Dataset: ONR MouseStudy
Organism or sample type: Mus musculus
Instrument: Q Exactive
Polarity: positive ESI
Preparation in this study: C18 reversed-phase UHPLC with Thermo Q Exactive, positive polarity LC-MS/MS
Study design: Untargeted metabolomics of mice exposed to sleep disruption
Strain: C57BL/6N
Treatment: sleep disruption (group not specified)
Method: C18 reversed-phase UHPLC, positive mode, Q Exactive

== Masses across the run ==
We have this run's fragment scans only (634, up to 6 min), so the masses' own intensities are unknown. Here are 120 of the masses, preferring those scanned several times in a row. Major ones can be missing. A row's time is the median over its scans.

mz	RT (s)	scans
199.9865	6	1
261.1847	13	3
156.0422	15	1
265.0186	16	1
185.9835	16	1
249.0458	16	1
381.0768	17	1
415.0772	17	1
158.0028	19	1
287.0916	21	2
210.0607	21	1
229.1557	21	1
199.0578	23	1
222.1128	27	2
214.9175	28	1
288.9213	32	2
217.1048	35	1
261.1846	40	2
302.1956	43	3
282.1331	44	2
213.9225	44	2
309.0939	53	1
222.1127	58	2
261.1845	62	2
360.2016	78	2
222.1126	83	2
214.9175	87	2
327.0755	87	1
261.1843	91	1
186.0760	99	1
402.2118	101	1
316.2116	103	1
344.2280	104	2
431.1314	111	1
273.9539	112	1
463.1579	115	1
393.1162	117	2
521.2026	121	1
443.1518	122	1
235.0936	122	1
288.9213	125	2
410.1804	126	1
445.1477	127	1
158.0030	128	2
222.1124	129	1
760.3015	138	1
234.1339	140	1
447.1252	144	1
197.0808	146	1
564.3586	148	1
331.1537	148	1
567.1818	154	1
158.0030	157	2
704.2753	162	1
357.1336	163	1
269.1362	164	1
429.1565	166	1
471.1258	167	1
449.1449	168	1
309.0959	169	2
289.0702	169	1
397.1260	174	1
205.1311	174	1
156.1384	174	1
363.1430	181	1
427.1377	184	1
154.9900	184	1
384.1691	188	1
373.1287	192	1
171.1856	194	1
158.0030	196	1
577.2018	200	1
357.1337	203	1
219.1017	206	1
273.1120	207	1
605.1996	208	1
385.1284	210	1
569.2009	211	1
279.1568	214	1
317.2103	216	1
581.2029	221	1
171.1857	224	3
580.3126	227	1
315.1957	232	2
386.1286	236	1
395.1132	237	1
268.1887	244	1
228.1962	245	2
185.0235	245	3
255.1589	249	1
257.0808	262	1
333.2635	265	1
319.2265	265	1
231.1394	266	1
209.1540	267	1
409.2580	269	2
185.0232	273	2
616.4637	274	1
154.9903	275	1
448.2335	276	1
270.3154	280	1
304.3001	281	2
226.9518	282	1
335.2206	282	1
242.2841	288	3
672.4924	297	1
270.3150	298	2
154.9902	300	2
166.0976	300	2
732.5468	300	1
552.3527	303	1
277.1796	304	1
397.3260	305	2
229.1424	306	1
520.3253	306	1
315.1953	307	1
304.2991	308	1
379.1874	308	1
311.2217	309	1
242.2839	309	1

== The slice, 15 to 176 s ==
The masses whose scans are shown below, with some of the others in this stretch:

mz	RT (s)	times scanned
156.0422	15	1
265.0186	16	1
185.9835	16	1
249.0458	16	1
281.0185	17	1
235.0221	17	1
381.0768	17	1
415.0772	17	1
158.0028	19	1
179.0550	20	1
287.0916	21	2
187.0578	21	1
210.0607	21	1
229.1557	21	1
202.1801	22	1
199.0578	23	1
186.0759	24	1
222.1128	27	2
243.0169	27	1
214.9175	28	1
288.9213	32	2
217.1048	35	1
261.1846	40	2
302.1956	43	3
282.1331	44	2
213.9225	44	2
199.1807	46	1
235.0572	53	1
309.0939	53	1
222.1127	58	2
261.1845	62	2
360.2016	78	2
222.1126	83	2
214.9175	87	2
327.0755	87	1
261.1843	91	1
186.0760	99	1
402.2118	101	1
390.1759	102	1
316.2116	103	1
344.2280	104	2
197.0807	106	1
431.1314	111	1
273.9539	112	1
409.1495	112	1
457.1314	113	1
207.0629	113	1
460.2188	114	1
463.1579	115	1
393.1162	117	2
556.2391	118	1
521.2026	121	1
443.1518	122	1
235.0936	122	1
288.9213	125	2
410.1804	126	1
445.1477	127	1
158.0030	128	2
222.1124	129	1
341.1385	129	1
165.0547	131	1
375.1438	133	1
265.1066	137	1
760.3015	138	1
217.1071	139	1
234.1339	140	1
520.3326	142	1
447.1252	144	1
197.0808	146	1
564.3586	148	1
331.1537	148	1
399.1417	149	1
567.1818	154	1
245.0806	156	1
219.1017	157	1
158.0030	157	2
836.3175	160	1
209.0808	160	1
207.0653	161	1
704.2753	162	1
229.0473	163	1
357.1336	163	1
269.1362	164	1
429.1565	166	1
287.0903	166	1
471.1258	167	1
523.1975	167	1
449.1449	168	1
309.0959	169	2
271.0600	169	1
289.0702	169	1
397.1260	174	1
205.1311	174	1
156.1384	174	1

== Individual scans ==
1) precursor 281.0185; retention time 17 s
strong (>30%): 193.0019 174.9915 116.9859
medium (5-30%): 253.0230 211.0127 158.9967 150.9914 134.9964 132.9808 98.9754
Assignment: Likely metal adduct ion. Confidence 0.59.

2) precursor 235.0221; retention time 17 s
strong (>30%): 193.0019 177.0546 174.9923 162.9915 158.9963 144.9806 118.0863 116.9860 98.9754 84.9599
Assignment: No formula scored well. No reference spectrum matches.

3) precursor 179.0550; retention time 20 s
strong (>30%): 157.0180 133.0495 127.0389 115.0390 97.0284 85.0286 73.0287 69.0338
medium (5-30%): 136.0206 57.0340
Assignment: Composition C6H11O6+; not identified further. Confidence 1.00.
Annotated peaks: 133.0495 = C5H9O4+ (loss of CH2O2); 115.0390 = C5H7O3+ (loss of CH2O2 + H2O); 97.0284 = C5H5O2+; 85.0286 = C4H5O2+ (loss of C2H6O4); 73.0287 = C3H5O2+; 69.0338 = C4H5O+; 57.0340 = C3H5O+
Chance of each structure for C6H10O6 [M+H]+: Glucono-1,5-lactone, O=C1OC(CO)C(O)C(O)C1O (11%); 6-dehydro-glucose, O=CC1OC(O)C(O)C(O)C1O (9%); Glucosone, O=CC(=O)C(O)C(O)C(O)CO (4%); other (76%)

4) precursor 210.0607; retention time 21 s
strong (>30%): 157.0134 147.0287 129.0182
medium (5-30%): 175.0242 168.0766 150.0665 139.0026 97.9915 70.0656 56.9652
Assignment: Likely Citric acid, O=C(O)CC(O)(CC(=O)O)C(=O)O (C6H8O7, [M+NH4]+). Confidence 0.87.
Annotated peaks: 175.0242 = C6H7O6+ (loss of H2O + NH3); 157.0134 = C6H5O5+ (loss of 2 H2O + NH3); 147.0287 = C5H7O5+ (loss of CH5NO2); 129.0182 = C5H5O4+
Chance of each structure for C6H8O7 [M+NH4]+: Citric acid, O=C(O)CC(O)(CC(=O)O)C(=O)O (87%); other (13%)

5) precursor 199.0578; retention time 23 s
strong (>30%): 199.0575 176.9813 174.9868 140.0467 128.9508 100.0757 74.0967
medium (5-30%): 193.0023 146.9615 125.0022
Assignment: No formula scored well. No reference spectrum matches.

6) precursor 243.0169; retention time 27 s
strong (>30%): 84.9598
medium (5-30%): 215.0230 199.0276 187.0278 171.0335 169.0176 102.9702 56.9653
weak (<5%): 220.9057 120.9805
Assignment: Likely calcium adduct ion: CaC8H11O6+. Confidence 0.90.

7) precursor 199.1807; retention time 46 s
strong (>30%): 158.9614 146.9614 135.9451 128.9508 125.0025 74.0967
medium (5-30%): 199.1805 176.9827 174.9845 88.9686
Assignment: Likely formula C11H22N2O ([M+H]+, ion C11H23N2O+). Some main peaks are unassigned, so the spectrum may be mixed.

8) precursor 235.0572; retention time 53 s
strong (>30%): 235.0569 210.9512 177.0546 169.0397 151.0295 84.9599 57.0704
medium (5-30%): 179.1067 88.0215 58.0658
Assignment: Ion formula probably C10H12NaO5+. This ion alone may not settle the call.

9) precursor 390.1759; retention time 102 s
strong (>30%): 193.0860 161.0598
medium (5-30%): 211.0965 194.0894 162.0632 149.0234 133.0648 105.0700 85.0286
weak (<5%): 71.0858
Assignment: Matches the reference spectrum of Syringin. Formula C17H24O9, ion [M+NH4]+, structure COc1cc(C=CCO)cc(OC)c1OC1OC(CO)C(O)C(O)C1O. A positional isomer or stereoisomer could give the same spectrum.
Annotated peaks: 211.0965 = C11H15O4+; 193.0860 = C11H13O3+; 161.0598 = C10H9O2+; 133.0648 = C9H9O+; 105.0700 = C8H9+; 85.0286 = C4H5O2+

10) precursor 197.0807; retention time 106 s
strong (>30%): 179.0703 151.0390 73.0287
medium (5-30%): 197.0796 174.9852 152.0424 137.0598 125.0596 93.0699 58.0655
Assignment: Likely formula C10H12O4 ([M+H]+, ion C10H13O4+). Confidence 0.94. Class: Organooxygen compounds.
Annotated peaks: 197.0796 = C10H13O4+ precursor; 179.0703 = C10H11O3+ (loss of H2O); 151.0390 = C8H7O3+ (loss of C2H6O); 137.0598 = C8H9O2+ (loss of C2H4O2); 125.0596 = C7H9O2+ (loss of C3H4O2); 93.0699 = C7H9+; 73.0287 = C3H5O2+
Chance of each structure for C10H12O4 [M+H]+: beta-Hydroxypropiovanillone, COc1cc(C(=O)CCO)ccc1O (12%); other (88%)

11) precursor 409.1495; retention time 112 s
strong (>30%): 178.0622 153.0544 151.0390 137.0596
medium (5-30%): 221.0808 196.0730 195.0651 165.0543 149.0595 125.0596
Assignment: Likely formula C20H24O9 ([M+H]+, ion C20H25O9+). Confidence 0.97.
Annotated peaks: 221.0808 = C12H13O4+; 196.0730 = C10H12O4+•; 195.0651 = C10H11O4+; 178.0622 = C10H10O3+•; 165.0543 = C9H9O3+; 153.0544 = C8H9O3+; 151.0390 = C8H7O3+; 149.0595 = C9H9O2+; 137.0596 = C8H9O2+; 125.0596 = C7H9O2+
Chance of each structure for C20H24O9 [M+H]+: COc1cc(C(=O)C(CO)Oc2ccc(C(O)C(O)CO)cc2OC)ccc1O (in silico) (14%); other (86%)

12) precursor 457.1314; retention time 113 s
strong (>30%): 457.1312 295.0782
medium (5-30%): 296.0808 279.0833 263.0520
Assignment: Likely formula C18H26O12 ([M+Na]+, ion C18H26NaO12+). Confidence 0.99.
Annotated peaks: 457.1312 = C18H26NaO12+ precursor; 295.0782 = C12H16NaO7+; 279.0833 = C12H16NaO6+; 263.0520 = C11H12NaO6+
Chance of each structure for C18H26O12 [M+Na]+: COC(=O)CC1C(C(=O)OC)=COC(OC2OC(CO)C(O)C(O)C2O)C1=CCO (40%); other (60%)

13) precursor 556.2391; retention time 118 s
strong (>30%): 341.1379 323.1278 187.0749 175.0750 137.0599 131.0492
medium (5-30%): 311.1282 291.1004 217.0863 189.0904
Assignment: [M+NH4]+ of C26H34O12: COc1cc(C(O)C2COC(c3ccc(OC4OC(CO)C(O)C(O)C4O)c(OC)c3)C2CO)ccc1O, or an isomer much like it. Confidence 0.93.
Annotated peaks: 291.1004 = C19H15O3+; 217.0863 = C13H13O3+; 189.0904 = C12H13O2+; 187.0749 = C12H11O2+; 175.0750 = C11H11O2+; 137.0599 = C8H9O2+; 131.0492 = C9H7O+
Chance of each structure for C26H34O12 [M+NH4]+: olivil 4-O-glucopyranoside, COc1cc(CC2(O)COC(c3ccc(OC4OC(CO)C(O)C(O)C4O)c(OC)c3)C2CO)ccc1O (8%); COc1cc(C(O)C2COC(c3ccc(OC4OC(CO)C(O)C(O)C4O)c(OC)c3)C2CO)ccc1O (8%); Olivil 4'-O-glucoside, COc1cc(C2OCC(O)(Cc3ccc(OC4OC(CO)C(O)C(O)C4O)c(OC)c3)C2CO)ccc1O (6%); COc1cc2c(cc1O)CC(O)(CO)C(CO)C2c1ccc(OC2OC(CO)C(O)C(O)C2O)c(OC)c1 (5%); Tanegoside (Not validated), COc1cc(C2OCC(C(OC3OC(CO)C(O)C(O)C3O)c3ccc(O)c(OC)c3)C2CO)ccc1O (4%); other (69%)

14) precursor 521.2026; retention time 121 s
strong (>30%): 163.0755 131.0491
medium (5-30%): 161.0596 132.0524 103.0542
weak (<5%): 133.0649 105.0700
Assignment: Comes out with scan 13, and together they fit one molecule, C26H34O12, as [M+NH4]+ there and [M+H-H2O]+ here. That would make the ion C26H33O11+.
Annotated peaks: 163.0755 = C10H11O2+; 161.0596 = C10H9O2+; 131.0491 = C9H7O+; 105.0700 = C8H9+; 103.0542 = C8H7+

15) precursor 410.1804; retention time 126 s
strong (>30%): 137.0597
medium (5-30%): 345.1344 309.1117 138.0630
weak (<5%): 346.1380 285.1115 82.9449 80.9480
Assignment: Likely formula C20H24O8 ([M+NH4]+, ion C20H28NO8+). Confidence 0.91.
Annotated peaks: 345.1344 = C19H21O6+; 309.1117 = C19H17O4+; 285.1115 = C17H17O4+; 137.0597 = C8H9O2+
Chance of each structure for C20H24O8 [M+NH4]+: Massoniresinol, COc1cc(CC2(O)COC(c3ccc(O)c(OC)c3)C2(O)CO)ccc1O (9%); COc1cc(C2Oc3c(OC)cc(C(O)C(O)CO)cc3C2CO)ccc1O (6%); other (85%)

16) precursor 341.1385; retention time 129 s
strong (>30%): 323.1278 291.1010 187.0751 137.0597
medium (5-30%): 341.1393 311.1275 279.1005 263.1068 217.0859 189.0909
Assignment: Composition C20H21O5+; not identified further. Confidence 1.00.
Annotated peaks: 341.1393 = C20H21O5+ precursor; 323.1278 = C20H19O4+ (loss of H2O); 311.1275 = C19H19O4+ (loss of CH2O); 291.1010 = C19H15O3+; 279.1005 = C18H15O3+ (loss of C2H6O2); 263.1068 = C18H15O2+ (loss of C2H6O3); 217.0859 = C13H13O3+; 189.0909 = C12H13O2+; 187.0751 = C12H11O2+; 137.0597 = C8H9O2+

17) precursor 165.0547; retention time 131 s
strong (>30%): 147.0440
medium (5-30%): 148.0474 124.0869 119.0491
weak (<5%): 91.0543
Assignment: Composition C9H9O3+; not identified further. Confidence 1.00.
Annotated peaks: 147.0440 = C9H7O2+ (loss of H2O); 119.0491 = C8H7O+ (loss of CH2O2)

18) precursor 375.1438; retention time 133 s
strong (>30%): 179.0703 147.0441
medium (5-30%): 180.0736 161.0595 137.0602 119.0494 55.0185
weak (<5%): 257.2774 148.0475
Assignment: Likely formula C20H22O7 ([M+H]+, ion C20H23O7+). Confidence 0.76.
Annotated peaks: 179.0703 = C10H11O3+; 161.0595 = C10H9O2+; 147.0441 = C9H7O2+; 137.0602 = C8H9O2+; 119.0494 = C8H7O+; 55.0185 = C3H3O+
Chance of each structure for C20H22O7 [M+H]+: Erythro-Guaiacylglycerol-beta-coniferyl aldehyde ether, COc1cc(C(O)C(CO)Oc2ccc(C=CC=O)cc2OC)ccc1O (21%); COc1cc(C(O)C(O)COc2ccc(C=CC=O)cc2OC)ccc1O (12%); other (67%)

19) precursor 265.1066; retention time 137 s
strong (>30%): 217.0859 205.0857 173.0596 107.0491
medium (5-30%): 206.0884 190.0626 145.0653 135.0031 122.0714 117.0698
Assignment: Ion formula probably C14H17O5+. Confidence 0.77.
Annotated peaks: 217.0859 = C13H13O3+ (loss of CH4O2); 205.0857 = C12H13O3+ (loss of C2H4O2); 190.0626 = C11H10O3+•; 173.0596 = C11H9O2+ (loss of C3H8O3); 145.0653 = C10H9O+; 117.0698 = C9H9+; 107.0491 = C7H7O+

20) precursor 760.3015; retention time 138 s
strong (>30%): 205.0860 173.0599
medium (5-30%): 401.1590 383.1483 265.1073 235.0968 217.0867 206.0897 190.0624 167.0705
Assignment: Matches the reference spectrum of Eleutheroside E. Formula C34H46O18, ion [M+NH4]+, structure O(c1c(OC)cc(C2OCC3C(c4cc(OC)c(OC5OC(CO)C(O)C(O)C5O)c(OC)c4)OCC23)cc1OC)C1OC(CO)C(O)C(O)C1O. Regioisomers cannot be ruled out by MS2.
Annotated peaks: 401.1590 = C22H25O7+; 383.1483 = C22H23O6+; 265.1073 = C14H17O5+; 235.0968 = C13H15O4+; 217.0867 = C13H13O3+; 205.0860 = C12H13O3+; 173.0599 = C11H9O2+; 167.0705 = C9H11O3+

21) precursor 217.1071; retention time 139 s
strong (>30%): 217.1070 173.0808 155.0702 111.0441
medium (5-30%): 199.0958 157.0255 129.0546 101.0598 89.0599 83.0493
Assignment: Composition C10H17O5+; not identified further. Confidence 0.99.
Annotated peaks: 217.1070 = C10H17O5+ precursor; 199.0958 = C10H15O4+ (loss of H2O); 173.0808 = C8H13O4+ (loss of C2H4O); 155.0702 = C8H11O3+ (loss of C2H6O2); 129.0546 = C6H9O3+ (loss of C4H8O2); 111.0441 = C6H7O2+; 101.0598 = C5H9O2+; 89.0599 = C4H9O2+; 83.0493 = C5H7O+

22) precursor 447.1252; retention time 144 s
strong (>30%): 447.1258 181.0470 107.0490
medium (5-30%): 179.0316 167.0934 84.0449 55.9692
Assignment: Composition C20H24NaO10+; not identified further. Confidence 0.97.
Annotated peaks: 447.1258 = C20H24NaO10+ precursor; 181.0470 = C7H10NaO4+; 179.0316 = C7H8NaO4+; 107.0490 = C7H7O+

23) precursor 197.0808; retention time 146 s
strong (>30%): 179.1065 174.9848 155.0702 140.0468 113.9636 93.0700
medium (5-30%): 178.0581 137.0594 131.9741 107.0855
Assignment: Composition C10H13O4+; not identified further. Confidence 0.98.
Annotated peaks: 155.0702 = C8H11O3+ (loss of C2H2O); 140.0468 = C7H8O3+•; 137.0594 = C8H9O2+ (loss of C2H4O2); 107.0855 = C8H11+ (loss of C2H2O4); 93.0700 = C7H9+

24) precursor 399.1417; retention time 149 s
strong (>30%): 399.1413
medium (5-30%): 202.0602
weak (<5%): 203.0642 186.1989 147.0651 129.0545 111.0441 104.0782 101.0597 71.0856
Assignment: Likely formula C20H24O7 ([M+Na]+, ion C20H24NaO7+). Confidence 0.92.
Annotated peaks: 399.1413 = C20H24NaO7+ precursor; 202.0602 = C10H11NaO3+•; 147.0651 = C6H11O4+; 129.0545 = C6H9O3+; 111.0441 = C6H7O2+; 101.0597 = C5H9O2+; 71.0856 = C5H11+
Chance of each structure for C20H24O7 [M+Na]+: COc1cc(C(O)C(CO)Oc2ccc(C=CCO)cc2OC)ccc1O (45%); other (55%)

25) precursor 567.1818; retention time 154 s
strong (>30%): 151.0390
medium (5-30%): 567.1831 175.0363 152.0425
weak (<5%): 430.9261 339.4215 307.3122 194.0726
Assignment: Ion formula probably C28H32NaO11+. This ion alone may not settle the call. Confidence 0.72.
Annotated peaks: 567.1831 = C28H32NaO11+ precursor; 175.0363 = C8H8NaO3+; 151.0390 = C8H7O3+

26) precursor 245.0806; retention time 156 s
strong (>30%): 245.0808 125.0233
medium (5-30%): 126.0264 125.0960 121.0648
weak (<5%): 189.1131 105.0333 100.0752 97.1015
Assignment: Composition C14H13O4+; not identified further. Confidence 0.95.
Annotated peaks: 245.0808 = C14H13O4+ precursor; 125.0233 = C6H5O3+; 121.0648 = C8H9O+

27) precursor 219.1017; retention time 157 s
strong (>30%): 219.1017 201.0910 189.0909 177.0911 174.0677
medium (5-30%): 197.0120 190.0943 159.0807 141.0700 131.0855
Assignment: Composition C13H15O3+; not identified further. Confidence 1.00.
Annotated peaks: 219.1017 = C13H15O3+ precursor; 201.0910 = C13H13O2+ (loss of H2O); 189.0909 = C12H13O2+ (loss of CH2O); 177.0911 = C11H13O2+ (loss of C2H2O); 174.0677 = C11H10O2+•; 159.0807 = C11H11O+ (loss of C2H4O2); 141.0700 = C11H9+ (loss of C2H6O3); 131.0855 = C10H11+ (loss of C3H4O3)

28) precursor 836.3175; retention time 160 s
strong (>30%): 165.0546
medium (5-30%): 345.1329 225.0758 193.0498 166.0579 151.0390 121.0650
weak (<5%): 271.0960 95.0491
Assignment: Likely formula C36H50O21 ([M+NH4]+, ion C36H54NO21+). Confidence 0.97.
Annotated peaks: 345.1329 = C19H21O6+; 271.0960 = C16H15O4+; 225.0758 = C11H13O5+; 193.0498 = C10H9O4+; 165.0546 = C9H9O3+; 151.0390 = C8H7O3+; 121.0650 = C8H9O+

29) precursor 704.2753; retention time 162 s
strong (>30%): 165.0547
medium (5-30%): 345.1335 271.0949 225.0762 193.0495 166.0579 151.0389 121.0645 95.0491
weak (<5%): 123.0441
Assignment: [M+NH4]+ of C31H42O17. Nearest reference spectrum Nuezhenide, CC=C1C(OC2OC(CO)C(O)C(O)C2O)OC=C(C(=O)OC)C1CC(=O)OCC1OC(OCCc2ccc(O)cc2)C(O)C(O)C1O; the fit is partial, so an isomer is as likely.
Annotated peaks: 225.0762 = C11H13O5+; 193.0495 = C10H9O4+; 165.0547 = C9H9O3+; 151.0389 = C8H7O3+; 123.0441 = C7H7O2+; 121.0645 = C8H9O+

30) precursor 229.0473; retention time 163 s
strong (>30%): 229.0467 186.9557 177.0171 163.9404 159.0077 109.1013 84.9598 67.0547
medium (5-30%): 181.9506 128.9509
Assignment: Ion formula probably C11H10NaO4+. This ion alone may not settle the call.

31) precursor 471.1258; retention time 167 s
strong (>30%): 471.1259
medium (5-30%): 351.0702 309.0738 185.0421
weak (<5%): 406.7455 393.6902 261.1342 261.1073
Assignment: Tentatively Sakuranin, COc1cc2c(c(OC3OC(CO)C(O)C(O)C3O)c1)C(=O)CC(c1ccc(O)cc1)O2 or a related isomer (C22H24O10, [M+Na]+). Confidence 0.54.
Annotated peaks: 471.1259 = C22H24NaO10+ precursor; 309.0738 = C16H14NaO5+; 185.0421 = C6H10NaO5+

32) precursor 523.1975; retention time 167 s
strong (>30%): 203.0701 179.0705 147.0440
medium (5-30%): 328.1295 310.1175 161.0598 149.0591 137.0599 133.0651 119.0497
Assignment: Ion formula probably C29H31O9+. This scan alone may not settle the call. Confidence 0.89.
Annotated peaks: 328.1295 = C19H20O5+•; 203.0701 = C12H11O3+; 179.0705 = C10H11O3+; 161.0598 = C10H9O2+; 149.0591 = C9H9O2+; 147.0440 = C9H7O2+; 137.0599 = C8H9O2+; 133.0651 = C9H9O+; 119.0497 = C8H7O+

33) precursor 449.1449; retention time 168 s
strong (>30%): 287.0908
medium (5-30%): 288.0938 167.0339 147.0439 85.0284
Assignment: Comes out with scan 31, and together they fit one molecule, C22H24O10, as [M+Na]+ there and [M+H]+ here. That would make the ion C22H25O10+.
Annotated peaks: 287.0908 = C16H15O5+; 167.0339 = C8H7O4+; 147.0439 = C9H7O2+; 85.0284 = C4H5O2+

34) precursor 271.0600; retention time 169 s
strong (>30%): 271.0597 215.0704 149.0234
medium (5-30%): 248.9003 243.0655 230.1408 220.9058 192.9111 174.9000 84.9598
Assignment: Composition C15H11O5+; not identified further. Possibly formed in the source. Confidence 1.00.
Annotated peaks: 271.0597 = C15H11O5+ precursor; 243.0655 = C14H11O4+ (loss of CO); 215.0704 = C13H11O3+ (loss of C2O2); 149.0234 = C8H5O3+

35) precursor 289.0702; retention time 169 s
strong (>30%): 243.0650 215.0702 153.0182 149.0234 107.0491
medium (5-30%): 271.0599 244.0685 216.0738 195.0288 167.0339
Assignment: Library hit: Dihydrokaempferol; C15H12O6; [M+H]+; O=C1c2c(O)cc(O)cc2OC(c2ccc(O)cc2)C1O.
Annotated peaks: 271.0599 = C15H11O5+ (loss of H2O); 243.0650 = C14H11O4+ (loss of CH2O2); 215.0702 = C13H11O3+ (loss of C2H2O3); 195.0288 = C9H7O5+ from *C1Oc2cc(O)cc(O)c2C(=O)C1O; 167.0339 = C8H7O4+; 153.0182 = C7H5O4+; 149.0234 = C8H5O3+; 107.0491 = C7H7O+

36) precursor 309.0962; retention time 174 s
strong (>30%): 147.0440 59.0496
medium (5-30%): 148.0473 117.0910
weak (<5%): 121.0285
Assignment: Ion formula probably C15H17O7+. Confidence 0.62.
Annotated peaks: 147.0440 = C9H7O2+; 121.0285 = C7H5O2+; 59.0496 = C3H7O+

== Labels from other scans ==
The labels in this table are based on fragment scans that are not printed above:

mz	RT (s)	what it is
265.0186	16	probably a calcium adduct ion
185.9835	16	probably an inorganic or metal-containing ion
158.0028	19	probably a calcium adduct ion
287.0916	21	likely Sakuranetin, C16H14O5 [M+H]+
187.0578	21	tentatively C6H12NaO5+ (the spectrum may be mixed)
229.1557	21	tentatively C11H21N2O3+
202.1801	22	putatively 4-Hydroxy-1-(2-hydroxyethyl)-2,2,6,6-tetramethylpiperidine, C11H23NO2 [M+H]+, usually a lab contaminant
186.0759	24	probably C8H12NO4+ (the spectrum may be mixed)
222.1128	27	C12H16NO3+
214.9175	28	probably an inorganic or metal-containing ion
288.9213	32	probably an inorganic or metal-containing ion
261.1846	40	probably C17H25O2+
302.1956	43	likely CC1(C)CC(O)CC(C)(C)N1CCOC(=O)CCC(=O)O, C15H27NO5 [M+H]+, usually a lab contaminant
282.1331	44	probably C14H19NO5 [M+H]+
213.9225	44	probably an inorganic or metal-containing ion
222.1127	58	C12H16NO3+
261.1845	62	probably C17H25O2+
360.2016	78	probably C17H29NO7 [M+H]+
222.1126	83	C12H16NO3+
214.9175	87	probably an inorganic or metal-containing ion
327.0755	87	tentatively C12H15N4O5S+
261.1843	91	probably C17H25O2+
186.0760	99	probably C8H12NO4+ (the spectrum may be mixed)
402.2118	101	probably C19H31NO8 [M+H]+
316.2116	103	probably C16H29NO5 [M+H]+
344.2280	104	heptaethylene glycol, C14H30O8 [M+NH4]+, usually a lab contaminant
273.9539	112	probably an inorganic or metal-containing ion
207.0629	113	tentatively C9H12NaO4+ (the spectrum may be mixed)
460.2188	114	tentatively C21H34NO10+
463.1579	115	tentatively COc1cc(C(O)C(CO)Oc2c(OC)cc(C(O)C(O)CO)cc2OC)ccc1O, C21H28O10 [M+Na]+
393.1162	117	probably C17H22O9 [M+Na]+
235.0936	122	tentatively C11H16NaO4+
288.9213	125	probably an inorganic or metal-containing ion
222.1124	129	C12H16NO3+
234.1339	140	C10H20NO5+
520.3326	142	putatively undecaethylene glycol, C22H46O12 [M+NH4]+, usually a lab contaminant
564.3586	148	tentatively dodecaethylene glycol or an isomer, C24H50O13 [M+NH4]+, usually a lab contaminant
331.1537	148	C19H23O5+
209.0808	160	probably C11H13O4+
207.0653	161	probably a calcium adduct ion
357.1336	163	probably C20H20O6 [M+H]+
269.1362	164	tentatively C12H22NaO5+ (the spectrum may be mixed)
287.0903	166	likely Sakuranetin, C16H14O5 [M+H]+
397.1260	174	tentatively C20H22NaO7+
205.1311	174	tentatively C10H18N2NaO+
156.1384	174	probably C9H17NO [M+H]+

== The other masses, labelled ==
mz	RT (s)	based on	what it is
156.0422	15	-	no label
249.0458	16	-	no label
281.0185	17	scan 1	probably a metal adduct ion
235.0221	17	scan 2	no label
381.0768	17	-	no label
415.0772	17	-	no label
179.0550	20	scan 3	C6H11O6+
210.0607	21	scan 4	likely Citric acid, C6H8O7 [M+NH4]+
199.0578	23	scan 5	no label
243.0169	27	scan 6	probably a calcium adduct ion
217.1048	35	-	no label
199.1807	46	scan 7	probably C11H22N2O [M+H]+ (the spectrum may be mixed)
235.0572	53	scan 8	tentatively C10H12NaO5+
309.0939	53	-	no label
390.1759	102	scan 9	putatively Syringin or an isomer, C17H24O9 [M+NH4]+
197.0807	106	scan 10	probably C10H12O4 [M+H]+
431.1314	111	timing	probably [M+Na]+ of the molecule that gives 409.1495 (C20H24O9)
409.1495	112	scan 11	probably C20H24O9 [M+H]+
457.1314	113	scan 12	probably C18H26O12 [M+Na]+
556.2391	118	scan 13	COc1cc(C(O)C2COC(c3ccc(OC4OC(CO)C(O)C(O)C4O)c(OC)c3)C2CO)ccc1O or an isomer, C26H34O12 [M+NH4]+
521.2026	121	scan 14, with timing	probably [M+H-H2O]+ of the molecule that gives 556.2391 (C26H34O12)
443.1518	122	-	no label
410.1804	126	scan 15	probably C20H24O8 [M+NH4]+
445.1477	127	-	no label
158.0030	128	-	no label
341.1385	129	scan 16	C20H21O5+
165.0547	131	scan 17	C9H9O3+
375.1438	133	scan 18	probably C20H22O7 [M+H]+
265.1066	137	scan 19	tentatively C14H17O5+
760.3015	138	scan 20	putatively Eleutheroside E or an isomer, C34H46O18 [M+NH4]+
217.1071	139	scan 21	C10H17O5+
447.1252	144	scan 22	C20H24NaO10+
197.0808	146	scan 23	C10H13O4+
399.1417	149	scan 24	probably C20H24O7 [M+Na]+
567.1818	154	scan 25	tentatively C28H32NaO11+
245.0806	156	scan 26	C14H13O4+
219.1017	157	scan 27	C13H15O3+
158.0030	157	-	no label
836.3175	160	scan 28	probably C36H50O21 [M+NH4]+
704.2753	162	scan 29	tentatively Nuezhenide or an isomer, C31H42O17 [M+NH4]+
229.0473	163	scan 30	tentatively C11H10NaO4+
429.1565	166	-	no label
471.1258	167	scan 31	tentatively Sakuranin or an isomer, C22H24O10 [M+Na]+
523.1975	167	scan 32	tentatively C29H31O9+
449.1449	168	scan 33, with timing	probably [M+H]+ of the molecule that gives 471.1258 (tentatively Sakuranin or an isomer)
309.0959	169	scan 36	tentatively C15H17O7+
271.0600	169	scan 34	C15H11O5+
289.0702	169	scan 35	putatively Dihydrokaempferol, C15H12O6 [M+H]+

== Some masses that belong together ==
- At 112 s, 2 masses probably come from one molecule, C20H24O9: 409.1495 [M+H]+ and 431.1314 [M+Na]+.
- At 118 s, 2 masses probably come from one molecule, COc1cc(C(O)C2COC(c3ccc(OC4OC(CO)C(O)C(O)C4O)c(OC)c3)C2CO)ccc1O or an isomer (C26H34O12): 556.2391 [M+NH4]+ and 521.2026 [M+H-H2O]+.
- At 167 s, 2 masses probably come from one molecule, tentatively Sakuranin or an isomer (C22H24O10): 471.1258 [M+Na]+ and 449.1449 [M+H]+.